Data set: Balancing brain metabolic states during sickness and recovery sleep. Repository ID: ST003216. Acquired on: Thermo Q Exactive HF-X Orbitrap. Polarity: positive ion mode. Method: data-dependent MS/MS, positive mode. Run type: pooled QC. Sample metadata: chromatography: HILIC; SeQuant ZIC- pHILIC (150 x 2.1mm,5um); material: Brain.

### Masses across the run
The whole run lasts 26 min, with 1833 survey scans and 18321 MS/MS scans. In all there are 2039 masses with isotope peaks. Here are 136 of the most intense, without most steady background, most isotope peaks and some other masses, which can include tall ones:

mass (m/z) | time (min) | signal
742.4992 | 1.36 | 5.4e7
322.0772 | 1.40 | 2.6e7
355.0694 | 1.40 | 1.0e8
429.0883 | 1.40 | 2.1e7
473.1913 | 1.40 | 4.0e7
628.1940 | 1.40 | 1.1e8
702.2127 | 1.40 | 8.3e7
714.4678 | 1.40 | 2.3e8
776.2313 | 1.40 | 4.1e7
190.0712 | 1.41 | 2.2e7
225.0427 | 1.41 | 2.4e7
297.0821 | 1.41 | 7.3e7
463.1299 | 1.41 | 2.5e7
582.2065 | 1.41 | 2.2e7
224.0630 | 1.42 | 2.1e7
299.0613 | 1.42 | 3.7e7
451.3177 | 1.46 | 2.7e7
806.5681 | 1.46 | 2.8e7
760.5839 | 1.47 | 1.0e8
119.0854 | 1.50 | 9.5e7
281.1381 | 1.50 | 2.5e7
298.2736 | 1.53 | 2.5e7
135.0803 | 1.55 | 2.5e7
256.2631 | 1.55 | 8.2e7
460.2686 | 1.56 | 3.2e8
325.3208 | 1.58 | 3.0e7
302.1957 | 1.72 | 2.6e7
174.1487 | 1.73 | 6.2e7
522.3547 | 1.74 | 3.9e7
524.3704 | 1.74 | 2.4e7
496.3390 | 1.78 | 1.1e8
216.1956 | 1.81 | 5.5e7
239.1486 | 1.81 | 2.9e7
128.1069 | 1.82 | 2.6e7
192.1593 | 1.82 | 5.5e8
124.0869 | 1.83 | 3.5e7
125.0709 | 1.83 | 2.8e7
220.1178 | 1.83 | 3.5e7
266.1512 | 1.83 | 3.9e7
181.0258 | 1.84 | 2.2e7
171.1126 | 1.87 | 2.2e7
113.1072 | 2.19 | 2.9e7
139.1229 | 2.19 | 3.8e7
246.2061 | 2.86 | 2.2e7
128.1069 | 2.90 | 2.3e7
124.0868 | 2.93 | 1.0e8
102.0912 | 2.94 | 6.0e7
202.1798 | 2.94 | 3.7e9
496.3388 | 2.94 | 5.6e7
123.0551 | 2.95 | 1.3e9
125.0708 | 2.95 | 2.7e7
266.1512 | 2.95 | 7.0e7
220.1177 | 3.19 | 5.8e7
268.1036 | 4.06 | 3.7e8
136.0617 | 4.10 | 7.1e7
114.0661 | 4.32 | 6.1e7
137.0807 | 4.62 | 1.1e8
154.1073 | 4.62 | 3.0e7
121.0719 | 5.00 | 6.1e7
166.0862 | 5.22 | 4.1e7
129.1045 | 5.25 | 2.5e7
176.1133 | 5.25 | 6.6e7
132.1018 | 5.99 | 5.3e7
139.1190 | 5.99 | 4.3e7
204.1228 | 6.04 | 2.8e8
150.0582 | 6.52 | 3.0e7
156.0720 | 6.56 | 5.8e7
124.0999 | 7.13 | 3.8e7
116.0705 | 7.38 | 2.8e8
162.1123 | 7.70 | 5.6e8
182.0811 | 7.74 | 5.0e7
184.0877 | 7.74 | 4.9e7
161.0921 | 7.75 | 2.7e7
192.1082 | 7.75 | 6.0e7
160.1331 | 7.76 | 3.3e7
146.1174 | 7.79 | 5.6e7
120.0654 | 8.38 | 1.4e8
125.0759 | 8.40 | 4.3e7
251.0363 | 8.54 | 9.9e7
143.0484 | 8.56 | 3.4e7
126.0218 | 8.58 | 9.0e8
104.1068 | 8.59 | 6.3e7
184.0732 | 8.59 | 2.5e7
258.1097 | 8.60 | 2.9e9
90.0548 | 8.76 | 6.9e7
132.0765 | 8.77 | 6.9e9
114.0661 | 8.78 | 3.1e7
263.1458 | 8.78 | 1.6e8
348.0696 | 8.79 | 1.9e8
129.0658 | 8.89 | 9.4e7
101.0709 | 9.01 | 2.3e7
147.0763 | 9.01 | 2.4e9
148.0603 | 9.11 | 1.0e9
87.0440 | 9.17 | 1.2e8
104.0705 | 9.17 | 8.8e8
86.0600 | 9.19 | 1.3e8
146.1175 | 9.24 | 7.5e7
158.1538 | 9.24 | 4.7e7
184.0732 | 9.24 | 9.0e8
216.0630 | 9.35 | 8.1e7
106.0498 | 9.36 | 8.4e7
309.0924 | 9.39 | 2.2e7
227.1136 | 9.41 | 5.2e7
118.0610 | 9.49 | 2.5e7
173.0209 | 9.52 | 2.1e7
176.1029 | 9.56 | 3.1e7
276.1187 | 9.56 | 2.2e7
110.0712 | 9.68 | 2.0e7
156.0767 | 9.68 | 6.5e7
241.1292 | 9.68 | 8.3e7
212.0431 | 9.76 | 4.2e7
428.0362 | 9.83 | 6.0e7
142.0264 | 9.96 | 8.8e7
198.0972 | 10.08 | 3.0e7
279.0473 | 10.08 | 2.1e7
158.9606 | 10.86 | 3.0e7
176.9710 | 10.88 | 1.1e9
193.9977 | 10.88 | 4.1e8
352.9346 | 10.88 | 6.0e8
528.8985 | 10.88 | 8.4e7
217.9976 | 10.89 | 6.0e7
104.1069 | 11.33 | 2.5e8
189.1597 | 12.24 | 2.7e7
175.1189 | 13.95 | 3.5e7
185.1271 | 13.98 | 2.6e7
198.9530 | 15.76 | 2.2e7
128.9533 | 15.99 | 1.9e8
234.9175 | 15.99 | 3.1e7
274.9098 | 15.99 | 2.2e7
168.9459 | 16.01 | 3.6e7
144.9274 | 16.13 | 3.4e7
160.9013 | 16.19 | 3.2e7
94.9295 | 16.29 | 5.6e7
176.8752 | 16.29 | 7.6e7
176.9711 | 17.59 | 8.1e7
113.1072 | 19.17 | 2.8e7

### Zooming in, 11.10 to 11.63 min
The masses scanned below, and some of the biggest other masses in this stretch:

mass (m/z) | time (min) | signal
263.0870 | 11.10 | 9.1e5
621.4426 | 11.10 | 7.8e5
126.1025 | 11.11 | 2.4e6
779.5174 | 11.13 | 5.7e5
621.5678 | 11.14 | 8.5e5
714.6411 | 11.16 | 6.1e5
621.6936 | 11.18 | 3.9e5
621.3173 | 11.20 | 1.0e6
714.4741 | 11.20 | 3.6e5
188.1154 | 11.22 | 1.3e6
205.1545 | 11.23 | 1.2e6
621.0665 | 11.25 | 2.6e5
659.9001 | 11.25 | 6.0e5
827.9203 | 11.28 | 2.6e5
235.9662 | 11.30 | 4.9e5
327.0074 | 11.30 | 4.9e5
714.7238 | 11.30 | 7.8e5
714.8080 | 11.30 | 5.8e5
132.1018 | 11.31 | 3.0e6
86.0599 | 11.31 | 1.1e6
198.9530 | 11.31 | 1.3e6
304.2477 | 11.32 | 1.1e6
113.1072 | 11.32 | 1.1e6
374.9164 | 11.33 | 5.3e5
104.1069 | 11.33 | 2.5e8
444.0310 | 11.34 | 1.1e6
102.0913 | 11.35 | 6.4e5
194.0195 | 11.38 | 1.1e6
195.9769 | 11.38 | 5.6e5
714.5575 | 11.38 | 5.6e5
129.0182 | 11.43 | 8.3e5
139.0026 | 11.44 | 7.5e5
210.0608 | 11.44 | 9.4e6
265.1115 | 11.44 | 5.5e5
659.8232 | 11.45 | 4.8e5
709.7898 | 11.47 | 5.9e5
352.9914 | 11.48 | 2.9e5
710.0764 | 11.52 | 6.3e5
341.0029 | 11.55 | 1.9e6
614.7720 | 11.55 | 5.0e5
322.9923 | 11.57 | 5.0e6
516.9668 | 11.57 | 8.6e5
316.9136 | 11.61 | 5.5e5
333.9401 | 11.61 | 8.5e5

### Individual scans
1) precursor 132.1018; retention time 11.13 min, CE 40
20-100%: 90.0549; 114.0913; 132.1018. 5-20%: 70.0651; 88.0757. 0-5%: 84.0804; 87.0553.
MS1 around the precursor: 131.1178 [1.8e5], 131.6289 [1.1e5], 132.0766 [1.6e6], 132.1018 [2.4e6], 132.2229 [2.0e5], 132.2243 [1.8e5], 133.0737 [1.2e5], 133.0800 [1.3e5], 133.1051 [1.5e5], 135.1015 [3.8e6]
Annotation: Tentatively 4-(2-Hydroxyethyl)morpholine, OCCN1CCOCC1 or a related isomer (C6H13NO2, [M+H]+). (p = 0.52).
Annotated peaks:
  70.0651 C4H8N+
  84.0804 C5H10N+
  88.0757 C4H10NO+
  90.0549 C3H8NO2+
  114.0913 C6H12NO+
  132.1018 precursor

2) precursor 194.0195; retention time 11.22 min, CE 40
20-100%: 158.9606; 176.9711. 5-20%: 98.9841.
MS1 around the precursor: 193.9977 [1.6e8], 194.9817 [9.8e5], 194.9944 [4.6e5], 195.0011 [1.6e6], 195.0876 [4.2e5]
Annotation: Likely inorganic or metal-containing ion. (p = 0.80) The spectrum may be mixed.

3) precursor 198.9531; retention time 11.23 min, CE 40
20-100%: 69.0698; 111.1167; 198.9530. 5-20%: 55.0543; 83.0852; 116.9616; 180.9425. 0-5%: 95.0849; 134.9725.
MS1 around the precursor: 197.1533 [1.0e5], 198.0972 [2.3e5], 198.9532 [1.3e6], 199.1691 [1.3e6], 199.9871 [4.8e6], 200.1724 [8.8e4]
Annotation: Ion formula CH6NaO6P2+; adduct and structure open. Much of the strong signal is not assigned to this ion.

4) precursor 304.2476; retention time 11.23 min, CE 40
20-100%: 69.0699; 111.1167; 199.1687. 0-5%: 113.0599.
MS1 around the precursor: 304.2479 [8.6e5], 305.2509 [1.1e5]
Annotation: [M+NH4]+ of C16H30O4; probably 2,2,4-Trimethyl-1,3-pentadienol diisobutyrate, CC(C)C(=O)OCC(C)(C)C(OC(=O)C(C)C)C(C)C or a near isomer. (p = 0.82). Likely class: Carboxylic acids and derivatives.
Annotated peaks:
  69.0699 C5H9+
  111.1167 C8H15+
  113.0599 C6H9O2+
  199.1687 C12H23O2+
Possible structures for C16H30O4 [M+NH4]+ (probability):
  2,2,4-Trimethyl-1,3-pentadienol diisobutyrate, CC(C)C(=O)OCC(C)(C)C(OC(=O)C(C)C)C(C)C, p=45%
  something else, p=55%

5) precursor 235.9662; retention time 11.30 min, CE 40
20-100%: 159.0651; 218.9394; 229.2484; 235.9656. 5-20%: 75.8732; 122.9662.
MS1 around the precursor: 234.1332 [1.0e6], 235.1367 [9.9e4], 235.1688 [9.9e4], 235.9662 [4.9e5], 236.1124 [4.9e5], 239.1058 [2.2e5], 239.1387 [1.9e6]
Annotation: Likely inorganic or metal-containing ion. This scan alone may not settle the call. (p = 0.78)

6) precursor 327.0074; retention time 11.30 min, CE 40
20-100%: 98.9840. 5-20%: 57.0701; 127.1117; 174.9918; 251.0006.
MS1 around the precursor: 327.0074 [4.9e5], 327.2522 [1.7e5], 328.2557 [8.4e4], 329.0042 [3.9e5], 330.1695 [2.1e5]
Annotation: Ion formula C9H19Cl3O4P+; adduct and structure open. (p = 0.98).
Annotated peaks:
  57.0701 C4H9+
  127.1117 C8H15O+
Possible structures for C9H18Cl3O4P [M+H]+ (probability):
  Tris(1-chloro-2-propyl)phosphate, CC(CCl)OP(=O)(OC(C)CCl)OC(C)CCl, p=28%
  bis(1-chloropropan-2-yl) 2-chloropropyl phosphate, CC(Cl)COP(=O)(OC(C)CCl)OC(C)CCl, p=5%
  Tris(2-chloropropyl) phosphate, CC(Cl)COP(=O)(OCC(C)Cl)OCC(C)Cl, p=4%
  something else, p=63%

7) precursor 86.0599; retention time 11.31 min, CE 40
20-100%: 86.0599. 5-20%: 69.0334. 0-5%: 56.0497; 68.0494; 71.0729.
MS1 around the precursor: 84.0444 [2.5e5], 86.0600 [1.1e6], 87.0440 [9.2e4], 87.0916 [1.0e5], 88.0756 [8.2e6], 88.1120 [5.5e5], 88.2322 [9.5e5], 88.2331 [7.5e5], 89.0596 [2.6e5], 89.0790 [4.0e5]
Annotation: Ion C4H8NO+, likely [M+H]+ of C4H7NO; structure open. (p = 0.92).
Annotated peaks:
  56.0497 C3H6N+
  68.0494 C4H6N+
  69.0334 C4H5O+
  86.0599 precursor

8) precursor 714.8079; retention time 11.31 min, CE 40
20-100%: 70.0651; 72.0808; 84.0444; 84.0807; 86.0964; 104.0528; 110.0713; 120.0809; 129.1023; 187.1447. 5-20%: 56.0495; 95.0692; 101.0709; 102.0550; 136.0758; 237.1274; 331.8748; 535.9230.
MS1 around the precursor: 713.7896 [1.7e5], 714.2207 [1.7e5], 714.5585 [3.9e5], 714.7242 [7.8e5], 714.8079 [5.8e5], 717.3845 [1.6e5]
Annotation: Fragments with one fitting formula: 136.0758 C8H10NO+, 129.1023 C6H13N2O+, 120.0809 C8H10N+, 110.0713 C5H8N3+, 102.0550 C4H8NO2+, 101.0709 C4H9N2O+, 86.0964 C5H12N+, 84.0807 C5H10N+, 84.0444 C4H6NO+, 72.0808 C4H10N+, 70.0651 C4H8N+, 56.0495 C3H6N+. Possible markers: 136.0758 (tyrosine immonium), 120.0809 (phenylalanine immonium), 110.0713 (histidine immonium). No formula scored well. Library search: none. The spectrum may be mixed.

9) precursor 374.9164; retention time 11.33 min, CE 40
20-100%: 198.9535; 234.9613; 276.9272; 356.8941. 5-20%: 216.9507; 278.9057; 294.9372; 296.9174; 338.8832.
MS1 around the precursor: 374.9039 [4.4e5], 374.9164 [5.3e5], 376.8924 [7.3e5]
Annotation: Likely inorganic or metal-containing ion. (p = 0.80)

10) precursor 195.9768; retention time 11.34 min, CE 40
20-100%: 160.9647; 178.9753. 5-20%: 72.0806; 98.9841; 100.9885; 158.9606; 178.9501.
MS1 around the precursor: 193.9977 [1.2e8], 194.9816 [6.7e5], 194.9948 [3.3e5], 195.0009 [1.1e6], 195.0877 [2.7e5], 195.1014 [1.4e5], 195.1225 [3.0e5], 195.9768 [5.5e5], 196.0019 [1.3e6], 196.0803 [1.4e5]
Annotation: Likely inorganic or metal-containing ion. (p = 0.80) The spectrum may be mixed.

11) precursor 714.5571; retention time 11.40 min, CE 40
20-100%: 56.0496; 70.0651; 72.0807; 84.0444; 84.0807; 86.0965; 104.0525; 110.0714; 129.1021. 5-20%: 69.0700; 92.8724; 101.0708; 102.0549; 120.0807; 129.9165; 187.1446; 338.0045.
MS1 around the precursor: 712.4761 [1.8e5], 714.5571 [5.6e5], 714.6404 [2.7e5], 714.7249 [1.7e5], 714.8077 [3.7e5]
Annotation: Fragments with one fitting formula: 129.1021 C6H13N2O+, 120.0807 C8H10N+, 110.0714 C5H8N3+, 102.0549 C4H8NO2+, 101.0708 C4H9N2O+, 86.0965 C5H12N+, 84.0807 C5H10N+, 84.0444 C4H6NO+, 72.0807 C4H10N+, 70.0651 C4H8N+, 69.0700 C5H9+, 56.0496 C3H6N+. Possible markers: 120.0807 (phenylalanine immonium), 110.0714 (histidine immonium), 86.0965 (leucine or isoleucine immonium). No formula scored well. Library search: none. The spectrum may be mixed.

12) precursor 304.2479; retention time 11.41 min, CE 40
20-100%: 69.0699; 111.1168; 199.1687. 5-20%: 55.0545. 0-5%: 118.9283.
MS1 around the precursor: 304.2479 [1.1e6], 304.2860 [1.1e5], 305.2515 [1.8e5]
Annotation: Ion formula C16H34NO4+; adduct and structure open. (p = 1.00).
Annotated peaks:
  55.0545 C4H7+
  69.0699 C5H9+
  111.1168 C8H15+
  199.1687 C12H23O2+

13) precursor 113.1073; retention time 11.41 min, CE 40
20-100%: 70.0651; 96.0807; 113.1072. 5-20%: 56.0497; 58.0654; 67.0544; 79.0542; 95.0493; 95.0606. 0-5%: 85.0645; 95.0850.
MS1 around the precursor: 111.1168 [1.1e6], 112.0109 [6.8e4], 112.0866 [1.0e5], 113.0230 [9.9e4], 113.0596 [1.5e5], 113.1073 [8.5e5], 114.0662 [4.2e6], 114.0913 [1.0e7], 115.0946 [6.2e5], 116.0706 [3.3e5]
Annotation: Ion C6H13N2+, likely [M+H]+ of C6H12N2; structure open. (p = 0.94).
Annotated peaks:
  56.0497 C3H6N+
  58.0654 C3H8N+
  67.0544 C5H7+
  70.0651 C4H8N+
  96.0807 C6H10N+
  113.1072 precursor

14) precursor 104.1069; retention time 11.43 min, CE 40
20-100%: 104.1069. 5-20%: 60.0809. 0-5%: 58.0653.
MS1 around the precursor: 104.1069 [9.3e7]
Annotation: Tentatively Choline, C[N+](C)(C)CCO (C5H14NO, [M]+). (p = 0.58).
Annotated peaks:
  58.0653 C3H8N+
  60.0809 C3H10N+
  104.1069 precursor
Possible structures for C5H14NO [M]+ (probability):
  Choline, C[N+](C)(C)CCO, p=58%
  something else, p=42%

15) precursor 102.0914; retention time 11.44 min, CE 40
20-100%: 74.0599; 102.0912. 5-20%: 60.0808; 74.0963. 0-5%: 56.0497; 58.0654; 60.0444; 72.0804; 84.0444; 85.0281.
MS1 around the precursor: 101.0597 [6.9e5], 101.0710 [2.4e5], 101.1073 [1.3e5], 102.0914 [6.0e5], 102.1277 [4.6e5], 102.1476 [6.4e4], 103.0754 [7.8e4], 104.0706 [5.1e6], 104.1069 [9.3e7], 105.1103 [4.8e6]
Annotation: Ion formula C5H12NO+; adduct and structure open. (p = 1.00).
Annotated peaks:
  56.0497 C3H6N+
  58.0654 C3H8N+
  60.0444 C2H6NO+
  60.0808 C3H10N+
  72.0804 C4H10N+
  74.0599 C3H8NO+
  74.0963 C4H12N+
  102.0912 precursor

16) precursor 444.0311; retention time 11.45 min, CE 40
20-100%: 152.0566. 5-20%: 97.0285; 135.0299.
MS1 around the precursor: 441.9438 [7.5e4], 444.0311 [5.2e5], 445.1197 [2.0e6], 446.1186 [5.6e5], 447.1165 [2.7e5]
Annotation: [M+H]+ of Guanosine diphosphate (C10H15N5O11P2); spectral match. Nc1nc(=O)c2ncn(C3OC(COP(=O)(O)OP(=O)(O)O)C(O)C3O)c2[nH]1.
Annotated peaks:
  97.0285 C5H5O2+
  135.0299 C5H3N4O+
  152.0566 C5H6N5O+ protonated guanine

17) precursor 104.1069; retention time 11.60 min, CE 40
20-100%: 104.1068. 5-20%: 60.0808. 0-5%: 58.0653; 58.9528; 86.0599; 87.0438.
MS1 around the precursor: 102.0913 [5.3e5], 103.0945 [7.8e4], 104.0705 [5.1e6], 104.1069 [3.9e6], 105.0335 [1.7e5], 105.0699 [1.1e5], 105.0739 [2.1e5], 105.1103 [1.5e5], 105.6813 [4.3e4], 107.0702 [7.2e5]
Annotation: Tentatively Choline, C[N+](C)(C)CCO (C5H14NO, [M]+). (p = 0.56) The spectrum may be mixed.
Annotated peaks:
  58.0653 C3H8N+
  60.0808 C3H10N+
  104.1068 precursor
Possible structures for C5H14NO [M]+ (probability):
  Choline, C[N+](C)(C)CCO, p=56%
  something else, p=44%

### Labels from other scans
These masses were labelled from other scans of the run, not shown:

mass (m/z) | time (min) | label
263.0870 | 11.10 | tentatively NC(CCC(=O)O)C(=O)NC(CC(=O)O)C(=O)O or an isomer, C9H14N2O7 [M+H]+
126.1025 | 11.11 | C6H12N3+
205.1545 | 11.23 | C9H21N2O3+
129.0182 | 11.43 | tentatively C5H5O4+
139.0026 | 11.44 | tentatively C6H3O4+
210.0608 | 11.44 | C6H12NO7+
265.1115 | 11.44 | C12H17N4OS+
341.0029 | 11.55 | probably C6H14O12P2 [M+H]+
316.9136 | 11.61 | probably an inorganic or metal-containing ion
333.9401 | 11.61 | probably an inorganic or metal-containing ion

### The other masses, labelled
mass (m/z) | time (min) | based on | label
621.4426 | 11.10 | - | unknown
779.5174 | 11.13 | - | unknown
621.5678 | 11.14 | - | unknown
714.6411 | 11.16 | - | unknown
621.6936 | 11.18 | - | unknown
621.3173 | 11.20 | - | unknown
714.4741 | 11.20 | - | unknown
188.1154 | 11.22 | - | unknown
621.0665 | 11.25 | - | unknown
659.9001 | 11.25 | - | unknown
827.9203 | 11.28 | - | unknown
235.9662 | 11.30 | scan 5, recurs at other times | probably an inorganic or metal-containing ion (perhaps background, or a peak's tail)
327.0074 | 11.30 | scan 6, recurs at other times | C9H19Cl3O4P+ (perhaps background, or a peak's tail)
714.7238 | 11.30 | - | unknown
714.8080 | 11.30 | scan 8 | unknown
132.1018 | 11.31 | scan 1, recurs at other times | tentatively 4-(2-Hydroxyethyl)morpholine or an isomer, C6H13NO2 [M+H]+, usually a lab contaminant (perhaps background, or a peak's tail)
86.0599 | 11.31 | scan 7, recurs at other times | probably C4H7NO [M+H]+ (perhaps background, or a peak's tail)
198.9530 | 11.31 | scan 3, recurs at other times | probably CH6NaO6P2+ (the spectrum may be mixed) (perhaps background, or a peak's tail)
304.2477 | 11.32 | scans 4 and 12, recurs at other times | likely 2,2,4-Trimethyl-1,3-pentadienol diisobutyrate or an isomer, C16H30O4 [M+NH4]+, usually a lab contaminant (perhaps background, or a peak's tail)
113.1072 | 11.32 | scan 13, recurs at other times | probably C6H12N2 [M+H]+ (perhaps background, or a peak's tail)
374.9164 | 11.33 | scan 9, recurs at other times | probably an inorganic or metal-containing ion (perhaps background, or a peak's tail)
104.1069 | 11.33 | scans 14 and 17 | tentatively Choline, C5H14NO [M]+
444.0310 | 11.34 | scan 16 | putatively Guanosine diphosphate, C10H15N5O11P2 [M+H]+
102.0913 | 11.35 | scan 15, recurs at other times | C5H12NO+ (perhaps background, or a peak's tail)
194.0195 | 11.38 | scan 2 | probably an inorganic or metal-containing ion
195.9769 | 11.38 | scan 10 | probably an inorganic or metal-containing ion
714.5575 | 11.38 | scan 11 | unknown
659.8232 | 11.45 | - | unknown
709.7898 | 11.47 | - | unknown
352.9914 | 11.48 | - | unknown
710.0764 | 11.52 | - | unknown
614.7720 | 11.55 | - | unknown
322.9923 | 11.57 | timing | probably [M+H-H2O]+ of the molecule that gives 341.0029 (C6H14O12P2)
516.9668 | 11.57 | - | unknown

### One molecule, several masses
- At 11.55 min, 2 masses probably come from one molecule, C6H14O12P2: 341.0029 [M+H]+ and 322.9923 [M+H-H2O]+.